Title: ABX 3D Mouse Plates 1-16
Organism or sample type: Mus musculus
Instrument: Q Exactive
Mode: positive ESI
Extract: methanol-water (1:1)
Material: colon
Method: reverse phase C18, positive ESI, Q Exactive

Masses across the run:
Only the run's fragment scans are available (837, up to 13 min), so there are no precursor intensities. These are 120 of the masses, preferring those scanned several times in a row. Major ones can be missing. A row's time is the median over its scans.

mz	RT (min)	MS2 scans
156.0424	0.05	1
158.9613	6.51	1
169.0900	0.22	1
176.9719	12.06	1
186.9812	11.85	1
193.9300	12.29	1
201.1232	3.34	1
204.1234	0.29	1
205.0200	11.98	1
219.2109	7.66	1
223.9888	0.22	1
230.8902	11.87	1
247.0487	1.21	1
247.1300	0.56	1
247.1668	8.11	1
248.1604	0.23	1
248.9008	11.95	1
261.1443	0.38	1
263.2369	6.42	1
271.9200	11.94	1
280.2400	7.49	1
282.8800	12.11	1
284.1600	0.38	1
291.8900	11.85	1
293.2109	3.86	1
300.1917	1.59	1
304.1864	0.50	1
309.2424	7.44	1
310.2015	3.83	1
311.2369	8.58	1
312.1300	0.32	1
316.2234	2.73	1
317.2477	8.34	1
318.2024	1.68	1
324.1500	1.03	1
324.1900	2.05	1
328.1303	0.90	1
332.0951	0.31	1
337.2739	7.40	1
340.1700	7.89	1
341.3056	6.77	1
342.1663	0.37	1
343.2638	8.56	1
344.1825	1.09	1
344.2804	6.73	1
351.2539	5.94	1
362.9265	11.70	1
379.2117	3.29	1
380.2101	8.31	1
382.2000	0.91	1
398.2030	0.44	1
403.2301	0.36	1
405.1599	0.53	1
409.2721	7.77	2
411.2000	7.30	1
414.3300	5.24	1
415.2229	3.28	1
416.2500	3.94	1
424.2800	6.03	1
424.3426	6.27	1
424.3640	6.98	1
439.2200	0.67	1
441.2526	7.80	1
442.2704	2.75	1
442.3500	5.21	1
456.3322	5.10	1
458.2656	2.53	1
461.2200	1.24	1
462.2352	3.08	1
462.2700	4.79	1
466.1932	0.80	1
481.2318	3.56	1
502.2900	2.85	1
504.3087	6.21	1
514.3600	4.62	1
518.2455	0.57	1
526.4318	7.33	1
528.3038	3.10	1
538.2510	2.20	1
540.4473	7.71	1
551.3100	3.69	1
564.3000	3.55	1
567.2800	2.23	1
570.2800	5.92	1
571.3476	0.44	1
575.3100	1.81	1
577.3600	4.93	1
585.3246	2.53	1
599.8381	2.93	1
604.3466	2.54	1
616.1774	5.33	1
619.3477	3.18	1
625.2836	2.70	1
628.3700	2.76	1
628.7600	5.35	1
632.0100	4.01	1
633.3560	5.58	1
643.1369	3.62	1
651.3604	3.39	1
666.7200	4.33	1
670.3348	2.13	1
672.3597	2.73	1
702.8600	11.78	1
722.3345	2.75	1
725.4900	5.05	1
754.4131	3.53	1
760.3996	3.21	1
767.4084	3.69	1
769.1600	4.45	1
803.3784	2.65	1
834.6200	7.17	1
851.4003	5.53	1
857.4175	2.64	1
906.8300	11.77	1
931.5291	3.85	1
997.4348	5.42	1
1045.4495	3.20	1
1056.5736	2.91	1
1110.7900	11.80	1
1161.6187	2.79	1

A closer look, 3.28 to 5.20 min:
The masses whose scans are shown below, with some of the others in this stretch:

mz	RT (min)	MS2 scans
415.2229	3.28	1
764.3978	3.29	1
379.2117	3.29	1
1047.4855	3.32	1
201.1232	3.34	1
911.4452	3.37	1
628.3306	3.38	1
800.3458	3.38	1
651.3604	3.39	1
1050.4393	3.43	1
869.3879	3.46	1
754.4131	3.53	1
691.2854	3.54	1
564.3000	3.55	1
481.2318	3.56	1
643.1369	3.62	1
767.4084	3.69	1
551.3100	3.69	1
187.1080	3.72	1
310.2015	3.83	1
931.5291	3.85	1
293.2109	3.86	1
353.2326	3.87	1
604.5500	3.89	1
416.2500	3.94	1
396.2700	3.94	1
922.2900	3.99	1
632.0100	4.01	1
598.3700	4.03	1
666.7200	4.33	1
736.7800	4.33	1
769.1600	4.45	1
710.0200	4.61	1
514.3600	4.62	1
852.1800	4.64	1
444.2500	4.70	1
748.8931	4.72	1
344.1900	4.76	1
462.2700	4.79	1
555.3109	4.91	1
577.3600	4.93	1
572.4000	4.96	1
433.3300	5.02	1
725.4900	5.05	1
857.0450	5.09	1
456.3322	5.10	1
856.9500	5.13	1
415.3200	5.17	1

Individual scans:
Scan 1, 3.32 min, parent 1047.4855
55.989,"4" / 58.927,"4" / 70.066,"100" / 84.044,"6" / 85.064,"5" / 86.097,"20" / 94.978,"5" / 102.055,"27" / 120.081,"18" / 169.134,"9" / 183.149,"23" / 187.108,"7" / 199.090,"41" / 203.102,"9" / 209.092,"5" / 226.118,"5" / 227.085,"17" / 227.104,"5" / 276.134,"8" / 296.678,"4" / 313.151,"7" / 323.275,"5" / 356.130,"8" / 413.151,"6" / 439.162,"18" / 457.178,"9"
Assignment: Small ions: 169.134 C9H17N2O+, 120.081 C8H10N+, 102.055 C4H8NO2+, 86.097 C5H12N+, 70.066 C4H8N+. Possible markers: 120.081 (phenylalanine immonium), 86.097 (leucine or isoleucine immonium), 70.066 (proline immonium). No formula scored well. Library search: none.

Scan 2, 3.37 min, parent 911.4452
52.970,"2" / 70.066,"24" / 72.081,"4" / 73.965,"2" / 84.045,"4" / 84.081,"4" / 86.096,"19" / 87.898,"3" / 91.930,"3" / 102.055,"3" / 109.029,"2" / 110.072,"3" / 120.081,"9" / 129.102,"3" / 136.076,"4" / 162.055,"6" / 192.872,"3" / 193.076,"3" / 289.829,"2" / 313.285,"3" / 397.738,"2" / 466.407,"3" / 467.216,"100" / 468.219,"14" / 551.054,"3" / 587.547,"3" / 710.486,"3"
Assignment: Ion formula probably C48H64N4NaO12+. Another ion of the same compound would help confirm this. Confidence 0.64.

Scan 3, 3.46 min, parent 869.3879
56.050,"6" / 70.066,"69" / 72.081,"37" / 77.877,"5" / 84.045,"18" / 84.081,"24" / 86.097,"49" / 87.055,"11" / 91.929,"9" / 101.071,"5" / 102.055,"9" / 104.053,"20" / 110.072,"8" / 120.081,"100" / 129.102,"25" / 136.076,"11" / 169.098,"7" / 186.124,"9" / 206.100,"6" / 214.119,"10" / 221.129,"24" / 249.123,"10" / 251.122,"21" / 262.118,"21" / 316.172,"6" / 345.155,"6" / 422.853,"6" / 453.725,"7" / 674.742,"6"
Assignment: Small ions: 120.081 C8H10N+, 86.097 C5H12N+, 84.081 C5H10N+, 72.081 C4H10N+, 70.066 C4H8N+. Possible markers: 120.081 (phenylalanine immonium), 86.097 (leucine or isoleucine immonium), 84.081 (lysine or pipecolate immonium). No formula scored well. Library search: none.

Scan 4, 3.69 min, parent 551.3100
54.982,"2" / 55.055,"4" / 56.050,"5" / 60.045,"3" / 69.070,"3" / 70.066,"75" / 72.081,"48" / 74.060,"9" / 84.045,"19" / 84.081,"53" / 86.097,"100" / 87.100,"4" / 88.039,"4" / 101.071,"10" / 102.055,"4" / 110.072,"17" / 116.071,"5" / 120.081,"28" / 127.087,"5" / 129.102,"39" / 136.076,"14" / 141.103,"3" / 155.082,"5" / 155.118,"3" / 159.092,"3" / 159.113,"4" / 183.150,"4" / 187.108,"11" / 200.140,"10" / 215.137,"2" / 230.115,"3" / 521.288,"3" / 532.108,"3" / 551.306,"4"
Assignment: Ion formula probably C30H44N2NaO6+. Another ion of the same compound would help confirm this. Confidence 0.83.

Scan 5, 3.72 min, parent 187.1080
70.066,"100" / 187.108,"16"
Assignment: Likely formula C8H14N2O3 ([M+H]+, ion C8H15N2O3+). Confidence 0.79. Class: Carboxylic acids and derivatives. A better scan would help confirm this.
Structure candidates for C8H14N2O3 [M+H]+, most likely first: Alanyl-proline, CC(N)C(=O)N1CCCC1C(=O)O, p=0.23; Methyl prolylglycinate, COC(=O)CNC(=O)C1CCCN1, p=0.05; none of these, p=0.72

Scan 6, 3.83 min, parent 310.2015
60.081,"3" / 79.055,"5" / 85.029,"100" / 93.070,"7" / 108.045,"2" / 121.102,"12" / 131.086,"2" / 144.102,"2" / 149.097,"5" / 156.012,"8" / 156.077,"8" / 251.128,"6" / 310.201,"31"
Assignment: Fragments: 251.128 C14H19O4+, 121.102 C9H13+, 93.070 C7H9+, 85.029 C4H5O2+. Level 3: CAR 10:3 | C17H27NO4 | [M+H]+.

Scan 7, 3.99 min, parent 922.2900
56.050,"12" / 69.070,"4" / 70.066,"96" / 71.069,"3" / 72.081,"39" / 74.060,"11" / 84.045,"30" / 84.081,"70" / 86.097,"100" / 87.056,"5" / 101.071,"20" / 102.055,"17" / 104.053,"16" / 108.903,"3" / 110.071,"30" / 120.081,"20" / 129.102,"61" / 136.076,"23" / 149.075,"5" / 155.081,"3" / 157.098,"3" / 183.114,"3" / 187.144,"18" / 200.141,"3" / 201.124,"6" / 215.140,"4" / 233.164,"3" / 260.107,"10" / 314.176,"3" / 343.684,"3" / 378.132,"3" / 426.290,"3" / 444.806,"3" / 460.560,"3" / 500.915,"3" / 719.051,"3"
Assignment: Small ions: 86.097 C5H12N+, 84.081 C5H10N+, 84.045 C4H6NO+, 72.081 C4H10N+, 70.066 C4H8N+. Possible markers: 86.097 (leucine or isoleucine immonium), 84.081 (lysine or pipecolate immonium), 84.045 (glutamate or glutamine fragment). No formula scored well. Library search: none.

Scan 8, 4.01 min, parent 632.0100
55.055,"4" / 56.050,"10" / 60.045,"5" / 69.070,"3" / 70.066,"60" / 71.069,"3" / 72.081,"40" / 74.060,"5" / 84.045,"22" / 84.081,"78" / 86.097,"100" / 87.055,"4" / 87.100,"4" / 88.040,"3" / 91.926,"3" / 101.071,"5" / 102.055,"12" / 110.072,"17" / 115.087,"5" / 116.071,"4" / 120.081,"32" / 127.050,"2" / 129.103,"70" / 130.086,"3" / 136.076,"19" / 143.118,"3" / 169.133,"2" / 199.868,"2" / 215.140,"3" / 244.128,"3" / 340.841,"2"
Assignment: Small ions: 120.081 C8H10N+, 86.097 C5H12N+, 84.081 C5H10N+, 72.081 C4H10N+, 70.066 C4H8N+. Possible markers: 120.081 (phenylalanine immonium), 86.097 (leucine or isoleucine immonium), 84.081 (lysine or pipecolate immonium). No formula scored well. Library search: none.

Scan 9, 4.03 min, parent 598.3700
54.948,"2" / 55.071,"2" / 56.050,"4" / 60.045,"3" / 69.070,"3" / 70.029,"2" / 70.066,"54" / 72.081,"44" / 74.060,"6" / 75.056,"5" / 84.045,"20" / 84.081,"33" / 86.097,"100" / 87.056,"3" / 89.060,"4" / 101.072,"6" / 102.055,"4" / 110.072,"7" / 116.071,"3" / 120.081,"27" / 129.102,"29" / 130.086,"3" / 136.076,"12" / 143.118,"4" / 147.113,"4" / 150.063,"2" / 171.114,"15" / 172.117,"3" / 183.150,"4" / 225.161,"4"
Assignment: Tentative formulas, best first: C30H52N3O9+ 0.57. The first would be C30H51N3O9 as [M+H]+. Under C30H52N3O9+: assigned product ions: 120.081 C8H10N+, 86.097 C5H12N+, 84.081 C5H10N+, 84.045 C4H6NO+, 72.081 C4H10N+, 70.066 C4H8N+. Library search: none.

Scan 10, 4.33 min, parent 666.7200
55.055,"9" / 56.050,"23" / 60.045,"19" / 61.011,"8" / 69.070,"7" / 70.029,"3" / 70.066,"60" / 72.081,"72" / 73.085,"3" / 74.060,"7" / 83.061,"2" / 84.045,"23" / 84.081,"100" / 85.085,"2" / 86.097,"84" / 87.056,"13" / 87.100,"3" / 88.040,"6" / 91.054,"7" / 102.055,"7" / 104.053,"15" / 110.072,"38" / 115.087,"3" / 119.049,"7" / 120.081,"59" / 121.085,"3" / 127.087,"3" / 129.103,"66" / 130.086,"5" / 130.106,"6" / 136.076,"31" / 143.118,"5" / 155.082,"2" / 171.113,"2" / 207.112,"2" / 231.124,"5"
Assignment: Small ions: 120.081 C8H10N+, 86.097 C5H12N+, 84.081 C5H10N+, 72.081 C4H10N+, 70.066 C4H8N+. Possible markers: 120.081 (phenylalanine immonium), 86.097 (leucine or isoleucine immonium), 84.081 (lysine or pipecolate immonium). No formula scored well. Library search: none.

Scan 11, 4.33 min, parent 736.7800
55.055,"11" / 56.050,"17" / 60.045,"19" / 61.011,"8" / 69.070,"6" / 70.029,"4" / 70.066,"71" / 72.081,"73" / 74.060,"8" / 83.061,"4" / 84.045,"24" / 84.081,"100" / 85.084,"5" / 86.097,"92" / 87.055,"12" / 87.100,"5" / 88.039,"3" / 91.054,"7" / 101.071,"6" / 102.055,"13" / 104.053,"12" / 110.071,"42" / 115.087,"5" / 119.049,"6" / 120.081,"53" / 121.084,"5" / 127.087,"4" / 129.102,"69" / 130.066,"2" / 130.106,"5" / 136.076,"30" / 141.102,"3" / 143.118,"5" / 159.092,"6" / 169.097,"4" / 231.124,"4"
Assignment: Small ions: 120.081 C8H10N+, 86.097 C5H12N+, 84.081 C5H10N+, 72.081 C4H10N+, 70.066 C4H8N+. Possible markers: 120.081 (phenylalanine immonium), 86.097 (leucine or isoleucine immonium), 84.081 (lysine or pipecolate immonium). No formula scored well. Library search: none.

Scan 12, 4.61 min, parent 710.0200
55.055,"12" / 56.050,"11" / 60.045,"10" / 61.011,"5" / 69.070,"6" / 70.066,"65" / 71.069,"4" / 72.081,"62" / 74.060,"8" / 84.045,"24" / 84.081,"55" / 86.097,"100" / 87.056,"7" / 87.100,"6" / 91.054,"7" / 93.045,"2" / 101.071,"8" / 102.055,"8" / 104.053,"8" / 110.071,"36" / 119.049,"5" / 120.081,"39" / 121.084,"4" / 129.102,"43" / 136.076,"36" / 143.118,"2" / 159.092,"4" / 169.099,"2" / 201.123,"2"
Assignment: Small ions: 120.081 C8H10N+, 86.097 C5H12N+, 84.081 C5H10N+, 72.081 C4H10N+, 70.066 C4H8N+. Possible markers: 120.081 (phenylalanine immonium), 86.097 (leucine or isoleucine immonium), 84.081 (lysine or pipecolate immonium). No formula scored well. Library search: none.

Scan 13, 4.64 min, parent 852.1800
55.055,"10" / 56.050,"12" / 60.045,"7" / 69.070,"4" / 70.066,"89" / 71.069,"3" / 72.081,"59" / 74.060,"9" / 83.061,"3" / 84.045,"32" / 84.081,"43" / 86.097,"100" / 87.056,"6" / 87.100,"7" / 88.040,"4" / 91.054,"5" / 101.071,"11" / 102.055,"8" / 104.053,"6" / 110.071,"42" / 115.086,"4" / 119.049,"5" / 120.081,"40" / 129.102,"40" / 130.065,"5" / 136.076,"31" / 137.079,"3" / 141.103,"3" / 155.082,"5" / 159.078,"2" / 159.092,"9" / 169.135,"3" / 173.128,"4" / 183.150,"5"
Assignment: Small ions: 110.071 C5H8N3+, 86.097 C5H12N+, 84.081 C5H10N+, 72.081 C4H10N+, 70.066 C4H8N+. Possible markers: 110.071 (histidine immonium), 86.097 (leucine or isoleucine immonium), 84.081 (lysine or pipecolate immonium). No formula scored well. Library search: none.

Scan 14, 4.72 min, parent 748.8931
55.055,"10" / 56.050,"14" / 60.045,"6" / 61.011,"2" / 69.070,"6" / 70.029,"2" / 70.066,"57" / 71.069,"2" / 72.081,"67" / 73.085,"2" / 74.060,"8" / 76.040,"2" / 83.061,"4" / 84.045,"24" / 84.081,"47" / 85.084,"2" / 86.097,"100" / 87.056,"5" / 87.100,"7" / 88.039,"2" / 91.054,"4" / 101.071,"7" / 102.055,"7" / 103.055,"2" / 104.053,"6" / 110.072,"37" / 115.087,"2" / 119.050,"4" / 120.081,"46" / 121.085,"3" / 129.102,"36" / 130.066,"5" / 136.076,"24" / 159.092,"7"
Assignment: Small ions: 120.081 C8H10N+, 86.097 C5H12N+, 84.081 C5H10N+, 72.081 C4H10N+, 70.066 C4H8N+. Possible markers: 120.081 (phenylalanine immonium), 86.097 (leucine or isoleucine immonium), 84.081 (lysine or pipecolate immonium). No formula scored well. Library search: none.

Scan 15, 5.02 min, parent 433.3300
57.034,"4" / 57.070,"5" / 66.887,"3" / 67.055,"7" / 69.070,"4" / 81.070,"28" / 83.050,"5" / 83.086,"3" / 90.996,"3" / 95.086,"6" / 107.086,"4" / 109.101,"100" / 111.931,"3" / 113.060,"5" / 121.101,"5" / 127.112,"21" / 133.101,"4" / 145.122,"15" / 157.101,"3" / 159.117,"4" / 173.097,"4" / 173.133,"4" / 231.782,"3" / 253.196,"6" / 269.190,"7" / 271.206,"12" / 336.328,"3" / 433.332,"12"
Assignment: Peaks explained: 145.122 C8H17O2+, 127.112 C8H15O+, 109.101 C8H13+, 81.070 C6H9+. The ion is C27H45O4+. Confidence 0.96. Class: Steroids and steroid derivatives.
Structure candidates for C27H44O4 [M+H]+, most likely first: C=C1CCC(O)CC1=CC=C1CCCC2(C)C1CCC2(O)C(C)(O)CCC(O)C(C)C, p=0.06; C=C1CCC(O)CC1=CC=C1CCCC2(C)C1CCC2(O)C(C)(O)CC(O)CC(C)C, p=0.06; C=C1C(=CC=C2CCCC3(C)C2CCC3C(C)C(O)CCC(C)(C)O)CC(O)CC1O, p=0.04; C=C1CCC(O)CC1=CC=C1CCCC2(C)C1CCC2(O)C(C)(O)CCCC(C)(C)O, p=0.03; none of these, p=0.81

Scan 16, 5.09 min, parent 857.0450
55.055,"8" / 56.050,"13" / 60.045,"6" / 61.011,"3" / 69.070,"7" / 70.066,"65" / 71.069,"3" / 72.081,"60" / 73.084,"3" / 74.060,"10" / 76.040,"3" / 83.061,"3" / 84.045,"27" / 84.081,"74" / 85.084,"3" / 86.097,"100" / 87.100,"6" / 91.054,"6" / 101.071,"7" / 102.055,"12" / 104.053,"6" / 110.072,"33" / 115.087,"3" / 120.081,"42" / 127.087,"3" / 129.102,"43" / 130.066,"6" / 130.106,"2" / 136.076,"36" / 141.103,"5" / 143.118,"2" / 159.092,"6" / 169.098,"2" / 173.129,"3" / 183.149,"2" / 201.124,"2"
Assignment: Small ions: 120.081 C8H10N+, 86.097 C5H12N+, 84.081 C5H10N+, 72.081 C4H10N+, 70.066 C4H8N+. Possible markers: 120.081 (phenylalanine immonium), 86.097 (leucine or isoleucine immonium), 84.081 (lysine or pipecolate immonium). No formula scored well. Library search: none.

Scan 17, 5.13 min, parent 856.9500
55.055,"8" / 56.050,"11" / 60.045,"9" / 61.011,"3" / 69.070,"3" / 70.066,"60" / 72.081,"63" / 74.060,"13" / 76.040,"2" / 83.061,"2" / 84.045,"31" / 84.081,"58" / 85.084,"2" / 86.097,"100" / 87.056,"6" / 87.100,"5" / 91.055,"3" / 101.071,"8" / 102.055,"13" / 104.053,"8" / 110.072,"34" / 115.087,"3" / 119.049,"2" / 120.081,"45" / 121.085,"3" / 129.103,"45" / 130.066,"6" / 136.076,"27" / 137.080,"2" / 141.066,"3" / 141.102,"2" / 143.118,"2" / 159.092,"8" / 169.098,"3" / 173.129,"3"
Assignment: Small ions: 120.081 C8H10N+, 86.097 C5H12N+, 84.081 C5H10N+, 72.081 C4H10N+, 70.066 C4H8N+. Possible markers: 120.081 (phenylalanine immonium), 86.097 (leucine or isoleucine immonium), 84.081 (lysine or pipecolate immonium). No formula scored well. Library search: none.

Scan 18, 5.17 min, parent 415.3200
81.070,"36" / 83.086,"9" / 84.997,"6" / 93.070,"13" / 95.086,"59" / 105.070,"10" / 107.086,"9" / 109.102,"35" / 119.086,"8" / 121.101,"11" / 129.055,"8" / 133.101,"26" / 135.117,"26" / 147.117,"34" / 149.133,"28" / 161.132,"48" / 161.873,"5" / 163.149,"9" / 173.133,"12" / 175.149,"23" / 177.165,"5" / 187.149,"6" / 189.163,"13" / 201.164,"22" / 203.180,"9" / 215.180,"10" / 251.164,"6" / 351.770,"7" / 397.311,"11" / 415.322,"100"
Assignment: Fragments: 161.132 C12H17+, 149.133 C11H17+, 147.117 C11H15+, 109.102 C8H13+, 95.086 C7H11+, 81.070 C6H9+. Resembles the [M+H-2H2O]+ spectrum of Obeticholic acid (CCC1C(O)C2C3CCC(C(C)CCC(=O)O)C3(C)CCC2C2(C)CCC(O)CC12, m/z 385.3101); the precursor differs by +CH2O. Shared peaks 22, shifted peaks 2. That gives C27H43O3+. The formula is firmer than the structure.

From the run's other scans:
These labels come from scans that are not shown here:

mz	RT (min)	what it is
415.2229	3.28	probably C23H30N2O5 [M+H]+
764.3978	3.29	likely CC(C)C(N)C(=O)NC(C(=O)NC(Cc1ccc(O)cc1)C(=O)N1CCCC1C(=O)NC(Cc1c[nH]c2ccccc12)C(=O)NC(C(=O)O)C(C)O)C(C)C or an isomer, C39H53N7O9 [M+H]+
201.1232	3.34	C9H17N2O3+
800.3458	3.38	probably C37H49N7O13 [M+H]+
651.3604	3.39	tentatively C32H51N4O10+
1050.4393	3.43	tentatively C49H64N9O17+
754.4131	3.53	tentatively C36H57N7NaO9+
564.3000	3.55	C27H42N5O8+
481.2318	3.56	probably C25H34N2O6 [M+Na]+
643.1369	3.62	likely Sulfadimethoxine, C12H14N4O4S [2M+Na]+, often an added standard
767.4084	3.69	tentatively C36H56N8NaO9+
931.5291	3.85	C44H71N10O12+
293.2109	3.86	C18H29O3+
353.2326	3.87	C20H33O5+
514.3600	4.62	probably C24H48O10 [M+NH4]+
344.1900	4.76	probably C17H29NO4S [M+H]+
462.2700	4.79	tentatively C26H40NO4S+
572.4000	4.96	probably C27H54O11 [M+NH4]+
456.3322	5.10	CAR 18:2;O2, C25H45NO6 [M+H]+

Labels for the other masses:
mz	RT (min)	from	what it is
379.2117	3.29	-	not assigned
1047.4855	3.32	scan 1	not assigned
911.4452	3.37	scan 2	tentatively C48H64N4NaO12+
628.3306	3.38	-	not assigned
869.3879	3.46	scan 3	not assigned
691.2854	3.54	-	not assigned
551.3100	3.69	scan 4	tentatively C30H44N2NaO6+
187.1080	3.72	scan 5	probably C8H14N2O3 [M+H]+
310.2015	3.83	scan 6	CAR 10:3, C17H27NO4 [M+H]+
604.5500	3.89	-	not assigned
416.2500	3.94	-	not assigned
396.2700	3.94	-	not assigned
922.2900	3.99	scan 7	not assigned
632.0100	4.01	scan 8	not assigned
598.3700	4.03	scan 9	not assigned
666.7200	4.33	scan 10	not assigned
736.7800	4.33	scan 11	not assigned
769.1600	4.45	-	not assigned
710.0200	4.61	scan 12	not assigned
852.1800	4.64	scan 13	not assigned
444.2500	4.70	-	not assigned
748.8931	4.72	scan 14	not assigned
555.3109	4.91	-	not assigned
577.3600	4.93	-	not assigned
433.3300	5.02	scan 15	C27H45O4+
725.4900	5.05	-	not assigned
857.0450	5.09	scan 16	not assigned
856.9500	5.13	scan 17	not assigned
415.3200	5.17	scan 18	C27H43O3+